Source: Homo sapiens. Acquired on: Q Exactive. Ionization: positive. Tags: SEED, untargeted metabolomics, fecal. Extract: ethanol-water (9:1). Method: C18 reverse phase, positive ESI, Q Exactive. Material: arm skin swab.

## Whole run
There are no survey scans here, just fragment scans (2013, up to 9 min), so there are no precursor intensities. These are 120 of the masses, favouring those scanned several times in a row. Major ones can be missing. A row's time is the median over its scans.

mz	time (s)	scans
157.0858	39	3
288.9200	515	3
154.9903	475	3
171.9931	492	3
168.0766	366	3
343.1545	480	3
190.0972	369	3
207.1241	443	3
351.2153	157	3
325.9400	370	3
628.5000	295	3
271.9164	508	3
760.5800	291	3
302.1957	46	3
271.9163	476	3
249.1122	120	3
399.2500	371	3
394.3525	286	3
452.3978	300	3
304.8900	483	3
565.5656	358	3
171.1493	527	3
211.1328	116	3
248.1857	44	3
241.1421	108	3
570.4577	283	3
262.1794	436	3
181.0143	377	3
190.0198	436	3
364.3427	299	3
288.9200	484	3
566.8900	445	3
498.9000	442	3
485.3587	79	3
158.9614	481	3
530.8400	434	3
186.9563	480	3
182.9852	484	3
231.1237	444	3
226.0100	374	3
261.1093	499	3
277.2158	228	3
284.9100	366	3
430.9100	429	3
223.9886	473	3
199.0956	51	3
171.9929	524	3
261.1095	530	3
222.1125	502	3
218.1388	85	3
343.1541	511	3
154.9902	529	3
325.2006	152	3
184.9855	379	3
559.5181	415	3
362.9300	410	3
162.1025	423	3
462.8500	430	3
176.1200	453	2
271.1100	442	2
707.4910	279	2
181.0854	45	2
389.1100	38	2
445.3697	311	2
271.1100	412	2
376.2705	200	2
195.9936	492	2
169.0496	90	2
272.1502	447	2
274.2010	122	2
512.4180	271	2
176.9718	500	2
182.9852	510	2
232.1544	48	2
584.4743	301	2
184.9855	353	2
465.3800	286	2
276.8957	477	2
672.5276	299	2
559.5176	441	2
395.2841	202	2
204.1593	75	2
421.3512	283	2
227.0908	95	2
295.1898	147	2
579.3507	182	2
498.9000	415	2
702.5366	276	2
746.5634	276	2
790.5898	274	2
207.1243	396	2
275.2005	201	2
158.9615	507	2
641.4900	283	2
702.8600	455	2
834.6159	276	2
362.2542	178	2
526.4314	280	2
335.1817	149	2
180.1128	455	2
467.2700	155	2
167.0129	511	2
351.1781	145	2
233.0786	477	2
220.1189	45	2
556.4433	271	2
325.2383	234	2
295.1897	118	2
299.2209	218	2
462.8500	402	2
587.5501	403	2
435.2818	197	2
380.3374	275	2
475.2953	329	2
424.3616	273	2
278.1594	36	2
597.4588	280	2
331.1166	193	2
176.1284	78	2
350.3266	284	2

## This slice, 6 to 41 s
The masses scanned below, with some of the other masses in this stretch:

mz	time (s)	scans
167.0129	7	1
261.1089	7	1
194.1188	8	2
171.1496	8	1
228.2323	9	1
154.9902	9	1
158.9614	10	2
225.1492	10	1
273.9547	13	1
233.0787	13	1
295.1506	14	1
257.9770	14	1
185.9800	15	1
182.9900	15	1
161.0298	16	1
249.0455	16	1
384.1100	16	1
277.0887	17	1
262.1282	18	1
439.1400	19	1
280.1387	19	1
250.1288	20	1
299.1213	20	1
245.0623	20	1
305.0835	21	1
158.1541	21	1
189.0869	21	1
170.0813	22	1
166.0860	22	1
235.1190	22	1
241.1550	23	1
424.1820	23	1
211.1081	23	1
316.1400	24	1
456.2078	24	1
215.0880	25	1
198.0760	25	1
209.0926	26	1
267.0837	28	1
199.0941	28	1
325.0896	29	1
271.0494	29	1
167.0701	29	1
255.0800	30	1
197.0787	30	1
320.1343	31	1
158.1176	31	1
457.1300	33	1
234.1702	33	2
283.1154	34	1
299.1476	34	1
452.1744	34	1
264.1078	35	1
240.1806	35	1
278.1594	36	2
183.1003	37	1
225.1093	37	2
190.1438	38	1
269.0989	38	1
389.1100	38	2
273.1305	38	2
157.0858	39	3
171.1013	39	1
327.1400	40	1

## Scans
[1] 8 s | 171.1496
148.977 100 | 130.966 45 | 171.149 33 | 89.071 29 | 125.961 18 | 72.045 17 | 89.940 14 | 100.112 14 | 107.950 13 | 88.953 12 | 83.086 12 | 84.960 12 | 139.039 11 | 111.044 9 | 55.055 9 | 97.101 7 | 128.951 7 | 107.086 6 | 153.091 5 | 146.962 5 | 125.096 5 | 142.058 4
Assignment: Tentative composition C9H19N2O+. Much of the strong signal is not assigned to this ion.

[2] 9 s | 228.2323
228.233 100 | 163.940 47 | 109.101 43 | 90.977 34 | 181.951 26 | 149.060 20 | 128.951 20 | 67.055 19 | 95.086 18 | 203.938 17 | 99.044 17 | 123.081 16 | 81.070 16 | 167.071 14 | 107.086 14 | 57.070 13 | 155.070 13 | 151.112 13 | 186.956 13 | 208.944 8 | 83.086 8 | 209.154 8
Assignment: Tentative composition C14H30NO+.

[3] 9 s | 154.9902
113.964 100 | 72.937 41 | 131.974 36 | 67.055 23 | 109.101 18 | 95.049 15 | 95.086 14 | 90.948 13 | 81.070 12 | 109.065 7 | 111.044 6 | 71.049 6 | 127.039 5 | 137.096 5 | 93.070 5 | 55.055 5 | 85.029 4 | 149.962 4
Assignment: Probably not a sample metabolite as such: iron adduct ion, FeC4H7N2O+. Estimated probability 0.95.

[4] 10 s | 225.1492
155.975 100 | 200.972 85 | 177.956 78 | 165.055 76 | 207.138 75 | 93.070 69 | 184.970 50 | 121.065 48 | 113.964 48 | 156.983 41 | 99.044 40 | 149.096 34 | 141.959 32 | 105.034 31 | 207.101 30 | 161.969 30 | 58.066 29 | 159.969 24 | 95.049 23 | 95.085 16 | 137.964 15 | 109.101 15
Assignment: The ion is C13H21O3+. A better scan would help confirm this. Much of the strong signal is not assigned to this ion.

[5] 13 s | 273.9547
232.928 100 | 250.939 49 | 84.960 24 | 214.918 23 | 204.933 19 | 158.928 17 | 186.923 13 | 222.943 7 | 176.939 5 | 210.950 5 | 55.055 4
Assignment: Reads as inorganic or metal-containing ion. Estimated probability 0.80.

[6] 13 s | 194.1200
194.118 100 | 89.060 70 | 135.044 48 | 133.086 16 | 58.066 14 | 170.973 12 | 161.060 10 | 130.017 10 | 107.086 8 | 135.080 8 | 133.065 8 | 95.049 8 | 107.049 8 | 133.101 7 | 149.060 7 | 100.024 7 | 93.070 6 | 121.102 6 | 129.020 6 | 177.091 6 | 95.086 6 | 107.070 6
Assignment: C11H16NO2+; most likely C11H15NO2 as [M+H]+. No structure assigned. Estimated probability 0.84.
Peak assignments:
194.118 C11H16NO2+ (precursor)
177.091 C11H13O2+
149.060 C9H9O2+
135.080 C9H11O+
135.044 C8H7O2+
133.101 C10H13+
133.065 C9H9O+
107.086 C8H11+
107.049 C7H7O+
95.086 C7H11+
95.049 C6H7O+
93.070 C7H9+
58.066 C3H8N+

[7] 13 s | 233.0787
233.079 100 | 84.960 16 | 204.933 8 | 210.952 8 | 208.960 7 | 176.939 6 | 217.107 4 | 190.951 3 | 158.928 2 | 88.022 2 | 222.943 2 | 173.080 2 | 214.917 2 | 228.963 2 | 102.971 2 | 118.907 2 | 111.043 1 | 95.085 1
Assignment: The ion is C11H14NaO4+. Another ion of the same compound would help confirm this.

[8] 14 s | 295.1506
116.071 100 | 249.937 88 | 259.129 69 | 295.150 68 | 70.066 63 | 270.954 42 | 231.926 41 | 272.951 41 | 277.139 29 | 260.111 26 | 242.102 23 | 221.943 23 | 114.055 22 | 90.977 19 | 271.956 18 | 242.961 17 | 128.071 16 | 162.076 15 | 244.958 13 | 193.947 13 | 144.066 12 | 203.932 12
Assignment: Tentative composition C11H23N2O7+. This spectrum alone may not be enough to confirm it. Estimated probability 0.61.
Peak assignments:
295.150 C11H23N2O7+ (precursor)
277.139 C11H21N2O6+
259.129 C11H19N2O5+
242.102 C11H16NO5+
162.076 C6H12NO4+
144.066 C6H10NO3+
128.071 C6H10NO2+
116.071 C5H10NO2+
114.055 C5H8NO2+
70.066 C4H8N+

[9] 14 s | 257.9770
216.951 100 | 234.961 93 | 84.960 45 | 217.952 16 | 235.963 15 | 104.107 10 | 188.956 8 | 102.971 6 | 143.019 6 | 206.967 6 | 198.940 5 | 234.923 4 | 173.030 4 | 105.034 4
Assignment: Reads as inorganic or metal-containing ion. Estimated probability 0.80.

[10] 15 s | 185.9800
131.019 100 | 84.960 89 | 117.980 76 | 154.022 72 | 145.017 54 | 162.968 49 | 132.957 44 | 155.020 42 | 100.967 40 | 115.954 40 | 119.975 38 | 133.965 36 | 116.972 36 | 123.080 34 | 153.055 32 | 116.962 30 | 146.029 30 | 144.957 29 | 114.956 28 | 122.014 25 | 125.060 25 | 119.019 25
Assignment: Reads as inorganic or metal-containing ion. Estimated probability 0.80.

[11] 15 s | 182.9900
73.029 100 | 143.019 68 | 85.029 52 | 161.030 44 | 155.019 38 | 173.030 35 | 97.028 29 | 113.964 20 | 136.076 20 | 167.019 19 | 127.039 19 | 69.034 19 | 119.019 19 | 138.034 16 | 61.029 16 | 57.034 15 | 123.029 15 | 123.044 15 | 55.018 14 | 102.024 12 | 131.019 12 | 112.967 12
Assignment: Reads as inorganic or metal-containing ion. A better scan would help confirm this. Estimated probability 0.78.

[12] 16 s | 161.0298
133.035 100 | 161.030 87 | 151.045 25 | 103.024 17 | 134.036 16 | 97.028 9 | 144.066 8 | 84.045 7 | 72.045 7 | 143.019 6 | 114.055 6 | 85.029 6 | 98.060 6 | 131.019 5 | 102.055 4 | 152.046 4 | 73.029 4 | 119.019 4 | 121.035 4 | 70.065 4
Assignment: Neutral losses: CO to 133.035. Formula: undetermined. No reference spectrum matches.

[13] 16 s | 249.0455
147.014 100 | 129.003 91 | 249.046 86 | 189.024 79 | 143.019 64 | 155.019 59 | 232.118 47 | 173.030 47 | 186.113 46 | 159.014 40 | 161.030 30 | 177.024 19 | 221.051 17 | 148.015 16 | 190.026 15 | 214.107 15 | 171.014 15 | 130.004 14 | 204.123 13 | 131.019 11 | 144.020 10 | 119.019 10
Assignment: Neutral losses: CO to 221.051, C2H4O2 to 189.024. Ranked ion formulas (unconfirmed): C6H9N4O7+, score 0.11. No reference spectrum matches.

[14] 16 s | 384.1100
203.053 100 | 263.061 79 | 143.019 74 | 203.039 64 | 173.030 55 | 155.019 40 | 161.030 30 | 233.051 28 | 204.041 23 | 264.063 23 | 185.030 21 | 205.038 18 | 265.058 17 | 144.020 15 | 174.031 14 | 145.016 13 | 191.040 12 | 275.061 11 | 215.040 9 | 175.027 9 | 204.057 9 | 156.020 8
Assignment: Ranked ion formulas (unconfirmed): C17H22NO7S+, score 0.40. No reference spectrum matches.

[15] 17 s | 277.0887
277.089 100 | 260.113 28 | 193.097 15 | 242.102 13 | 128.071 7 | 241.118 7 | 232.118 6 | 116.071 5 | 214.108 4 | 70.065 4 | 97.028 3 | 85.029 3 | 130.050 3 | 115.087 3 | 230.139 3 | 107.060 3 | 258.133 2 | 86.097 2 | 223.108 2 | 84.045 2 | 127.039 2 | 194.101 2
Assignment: Small ions: 130.050 C5H8NO3+, 116.071 C5H10NO2+, 115.087 C5H11N2O+, 85.029 C4H5O2+, 84.045 C4H6NO+, 70.065 C4H8N+. Formula: undetermined. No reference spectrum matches.

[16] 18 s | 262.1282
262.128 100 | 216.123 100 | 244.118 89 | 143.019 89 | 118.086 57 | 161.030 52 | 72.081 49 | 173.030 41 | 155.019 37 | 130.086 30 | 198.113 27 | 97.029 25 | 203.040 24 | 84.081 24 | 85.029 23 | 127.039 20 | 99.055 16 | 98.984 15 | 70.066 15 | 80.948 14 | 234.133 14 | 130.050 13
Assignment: C11H20NO6+; most likely C11H19NO6 as [M+H]+. No structure assigned. Estimated probability 0.75. Class: Carboxylic acids and derivatives.
Peak assignments:
262.128 C11H20NO6+ (precursor)
244.118 C11H18NO5+
234.133 C10H20NO5+
216.123 C10H18NO4+
198.113 C10H16NO3+
130.086 C6H12NO2+
130.050 C5H8NO3+
127.039 C6H7O3+
118.086 C5H12NO2+
97.029 C5H5O2+
85.029 C4H5O2+
84.081 C5H10N+
72.081 C4H10N+
70.066 C4H8N+

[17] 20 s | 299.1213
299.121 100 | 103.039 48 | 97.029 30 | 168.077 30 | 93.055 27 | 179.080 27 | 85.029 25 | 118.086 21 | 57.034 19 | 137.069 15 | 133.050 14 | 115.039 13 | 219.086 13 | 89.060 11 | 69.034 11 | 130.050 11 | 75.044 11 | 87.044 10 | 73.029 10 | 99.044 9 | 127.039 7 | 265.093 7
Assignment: Neutral losses: C6H10O5 to 137.069. Small ions: 130.050 C5H8NO3+, 118.086 C5H12NO2+, 115.039 C5H7O3+, 103.039 C4H7O3+, 93.055 C3H9O3+, 89.060 C4H9O2+, 87.044 C4H7O2+, 85.029 C4H5O2+, 75.044 C3H7O2+, 73.029 C3H5O2+, 57.034 C3H5O+. Ranked ion formulas (unconfirmed): C11H20N2NaO6+, score 0.11. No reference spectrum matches.

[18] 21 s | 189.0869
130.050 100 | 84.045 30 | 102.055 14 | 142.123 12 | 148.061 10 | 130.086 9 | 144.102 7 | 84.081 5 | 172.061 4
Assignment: Likely Aceglutamide, CC(=O)NC(CCC(N)=O)C(=O)O (C7H12N2O4, [M+H]+). Estimated probability 0.75. Class: Carboxylic acids and derivatives.
Ranked candidates for C7H12N2O4 [M+H]+:
0.75 Aceglutamide, CC(=O)NC(CCC(N)=O)C(=O)O
0.25 other
Peak assignments:
172.061 C7H10NO4+
148.061 C5H10NO4+
130.086 C6H12NO2+
130.050 C5H8NO3+
102.055 C4H8NO2+
84.081 C5H10N+
84.045 C4H6NO+

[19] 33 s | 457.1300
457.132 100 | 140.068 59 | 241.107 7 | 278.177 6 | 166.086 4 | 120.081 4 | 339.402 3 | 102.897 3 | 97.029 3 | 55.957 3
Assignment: The ion is C18H26NaO12+. Another ion of the same compound would help confirm this.

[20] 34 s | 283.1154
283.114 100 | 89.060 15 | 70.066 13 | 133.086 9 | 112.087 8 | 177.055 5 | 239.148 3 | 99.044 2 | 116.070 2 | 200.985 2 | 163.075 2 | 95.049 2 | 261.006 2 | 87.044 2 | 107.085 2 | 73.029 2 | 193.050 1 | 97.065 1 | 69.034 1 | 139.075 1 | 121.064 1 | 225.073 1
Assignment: Small ions: 116.070 C5H10NO2+, 107.085 C8H11+, 89.060 C4H9O2+, 87.044 C4H7O2+, 73.029 C3H5O2+, 70.066 C4H8N+. Formula: undetermined. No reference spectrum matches.

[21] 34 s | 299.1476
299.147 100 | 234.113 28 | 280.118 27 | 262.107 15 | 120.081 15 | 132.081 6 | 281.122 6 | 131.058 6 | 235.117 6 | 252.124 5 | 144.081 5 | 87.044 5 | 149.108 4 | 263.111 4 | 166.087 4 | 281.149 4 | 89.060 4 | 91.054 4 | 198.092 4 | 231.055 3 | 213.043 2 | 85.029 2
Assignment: Small ions: 144.081 C10H10N+, 132.081 C9H10N+, 120.081 C8H10N+, 91.054 C7H7+, 89.060 C4H9O2+, 87.044 C4H7O2+, 85.029 C4H5O2+. Formula: undetermined. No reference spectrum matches.

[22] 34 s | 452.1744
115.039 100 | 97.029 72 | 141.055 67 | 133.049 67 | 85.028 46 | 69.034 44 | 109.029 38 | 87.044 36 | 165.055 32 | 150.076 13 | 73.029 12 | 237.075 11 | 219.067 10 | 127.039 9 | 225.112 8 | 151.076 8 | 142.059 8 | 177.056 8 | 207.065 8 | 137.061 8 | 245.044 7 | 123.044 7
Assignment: [M+NH4]+ of C18H26O12; a weak lead is COc1cc(OC2OC(COC3OCC(O)(CO)C3O)C(O)C(O)C2O)ccc1O or something close to it. Estimated probability 0.52.
Ranked candidates for C18H26O12 [M+NH4]+:
0.32 COc1cc(OC2OC(COC3OCC(O)(CO)C3O)C(O)C(O)C2O)ccc1O
0.05 COc1cc(OC2OC(CO)C(O)C(O)C2OC2OCC(O)(CO)C2O)ccc1O
0.63 other
Peak assignments:
245.044 C13H9O5+
237.075 C12H13O5+
225.112 C12H17O4+
219.067 C15H9NO+•
207.065 C11H11O4+
177.056 C10H9O3+
165.055 C9H9O3+
151.076 C9H11O2+
150.076 C5H12NO4+
141.055 C7H9O3+
137.061 C8H9O2+
133.049 C5H9O4+
127.039 C6H7O3+
123.044 C7H7O2+
115.039 C5H7O3+
109.029 C6H5O2+
97.029 C5H5O2+
87.044 C4H7O2+
85.028 C4H5O2+
73.029 C3H5O2+
69.034 C4H5O+

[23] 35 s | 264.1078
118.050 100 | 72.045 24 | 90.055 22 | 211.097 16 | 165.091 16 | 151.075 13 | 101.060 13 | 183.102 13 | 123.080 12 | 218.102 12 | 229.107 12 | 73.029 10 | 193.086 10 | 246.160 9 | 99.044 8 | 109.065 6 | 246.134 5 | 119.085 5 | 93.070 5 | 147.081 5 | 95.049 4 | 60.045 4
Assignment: Neutral losses: CH2O2 to 218.102, C6H10O4 to 118.050. Ranked ion formulas (unconfirmed): C10H18NO7+, score 0.69. If right, neutral C10H17NO7, [M+H]+. Under C10H18NO7+: fragment formulas: 218.102 C9H16NO5+, 151.075 C9H11O2+, 119.085 C9H11+, 118.050 C4H8NO3+, 109.065 C7H9O+, 101.060 C5H9O2+, 99.044 C5H7O2+, 95.049 C6H7O+, 93.070 C7H9+, 90.055 C3H8NO2+, 73.029 C3H5O2+, 72.045 C3H6NO+, 60.045 C2H6NO+. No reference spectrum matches.

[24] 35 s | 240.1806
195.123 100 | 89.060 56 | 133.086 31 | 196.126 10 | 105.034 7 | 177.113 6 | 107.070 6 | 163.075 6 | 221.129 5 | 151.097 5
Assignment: Likely 3,6,9,12-Tetraoxatetradecan-1-ol, CCOCCOCCOCCOCCO (C10H22O5, [M+NH4]+). Estimated probability 0.72. Class: Organooxygen compounds.
Ranked candidates for C10H22O5 [M+NH4]+:
0.72 3,6,9,12-Tetraoxatetradecan-1-ol, CCOCCOCCOCCOCCO
0.28 other
Peak assignments:
195.123 C8H19O5+
177.113 C8H17O4+
151.097 C6H15O4+ (*OCCOCCOCCO)
107.070 C4H11O3+ (*OCCOCCO)
89.060 C4H9O2+

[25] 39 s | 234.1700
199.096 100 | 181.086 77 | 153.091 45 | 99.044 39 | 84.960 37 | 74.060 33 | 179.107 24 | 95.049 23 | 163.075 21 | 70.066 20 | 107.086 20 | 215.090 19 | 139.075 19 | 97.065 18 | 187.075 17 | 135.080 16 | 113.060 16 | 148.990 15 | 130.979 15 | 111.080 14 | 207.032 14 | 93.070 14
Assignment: Tentative composition C11H24NO4+.

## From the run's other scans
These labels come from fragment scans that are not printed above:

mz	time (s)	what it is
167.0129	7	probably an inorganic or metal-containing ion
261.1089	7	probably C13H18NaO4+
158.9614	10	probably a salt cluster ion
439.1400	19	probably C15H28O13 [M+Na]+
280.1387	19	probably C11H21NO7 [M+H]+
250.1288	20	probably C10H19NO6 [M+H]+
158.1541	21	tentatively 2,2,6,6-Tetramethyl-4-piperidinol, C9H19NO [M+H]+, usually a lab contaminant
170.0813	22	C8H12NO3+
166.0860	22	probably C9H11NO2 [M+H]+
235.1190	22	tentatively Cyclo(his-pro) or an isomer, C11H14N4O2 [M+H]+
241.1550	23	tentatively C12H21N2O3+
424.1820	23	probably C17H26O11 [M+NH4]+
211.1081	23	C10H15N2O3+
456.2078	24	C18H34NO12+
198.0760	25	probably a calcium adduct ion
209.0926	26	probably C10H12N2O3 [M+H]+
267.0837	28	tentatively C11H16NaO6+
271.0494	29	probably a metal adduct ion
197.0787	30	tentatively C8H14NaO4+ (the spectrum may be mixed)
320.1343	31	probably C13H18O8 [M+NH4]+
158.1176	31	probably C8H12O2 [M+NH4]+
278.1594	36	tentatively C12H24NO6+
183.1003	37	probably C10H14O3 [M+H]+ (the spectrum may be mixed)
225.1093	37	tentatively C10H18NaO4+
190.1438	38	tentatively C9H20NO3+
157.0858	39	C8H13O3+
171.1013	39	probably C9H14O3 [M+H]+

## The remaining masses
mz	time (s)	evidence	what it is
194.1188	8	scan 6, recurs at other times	probably C11H15NO2 [M+H]+ (perhaps background, or a peak's tail)
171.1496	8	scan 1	tentatively C9H19N2O+ (the spectrum may be mixed)
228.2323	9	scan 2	tentatively C14H30NO+
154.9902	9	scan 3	probably an iron adduct ion
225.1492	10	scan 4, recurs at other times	probably C13H21O3+ (the spectrum may be mixed) (perhaps background, or a peak's tail)
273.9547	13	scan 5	probably an inorganic or metal-containing ion
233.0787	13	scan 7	probably C11H14NaO4+
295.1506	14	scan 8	tentatively C11H23N2O7+
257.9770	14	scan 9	probably an inorganic or metal-containing ion
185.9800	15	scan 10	probably an inorganic or metal-containing ion
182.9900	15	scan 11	probably an inorganic or metal-containing ion
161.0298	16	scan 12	unknown
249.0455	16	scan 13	unknown
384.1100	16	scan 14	unknown
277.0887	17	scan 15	unknown
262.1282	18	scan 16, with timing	probably [M+H-H2O]+ of the molecule that gives 280.1387 (C11H21NO7)
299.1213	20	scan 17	unknown
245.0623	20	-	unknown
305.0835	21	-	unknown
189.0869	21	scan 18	likely Aceglutamide, C7H12N2O4 [M+H]+
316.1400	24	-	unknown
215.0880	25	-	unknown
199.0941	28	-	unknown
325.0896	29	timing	probably [M+Na]+ of the molecule that gives 320.1343 (C13H18O8)
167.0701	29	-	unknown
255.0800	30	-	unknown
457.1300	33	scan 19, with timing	probably [M+Na]+ of the molecule that gives 452.1744 (C18H26O12)
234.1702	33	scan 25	tentatively C11H24NO4+
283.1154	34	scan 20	unknown
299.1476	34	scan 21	unknown
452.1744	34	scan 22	tentatively COc1cc(OC2OC(COC3OCC(O)(CO)C3O)C(O)C(O)C2O)ccc1O or an isomer, C18H26O12 [M+NH4]+
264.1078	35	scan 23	unknown
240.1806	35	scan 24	likely 3,6,9,12-Tetraoxatetradecan-1-ol, C10H22O5 [M+NH4]+, usually a lab contaminant
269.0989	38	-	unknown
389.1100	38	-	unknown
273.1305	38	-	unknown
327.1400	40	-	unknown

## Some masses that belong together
- At 19 s, 2 masses probably come from one molecule, C11H21NO7: 280.1387 [M+H]+ and 262.1282 [M+H-H2O]+.
- At 31 s, 2 masses probably come from one molecule, C13H18O8: 320.1343 [M+NH4]+ and 325.0896 [M+Na]+.
- At 34 s, 2 masses probably come from one molecule, tentatively COc1cc(OC2OC(COC3OCC(O)(CO)C3O)C(O)C(O)C2O)ccc1O or an isomer (C18H26O12): 452.1744 [M+NH4]+ and 457.1300 [M+Na]+.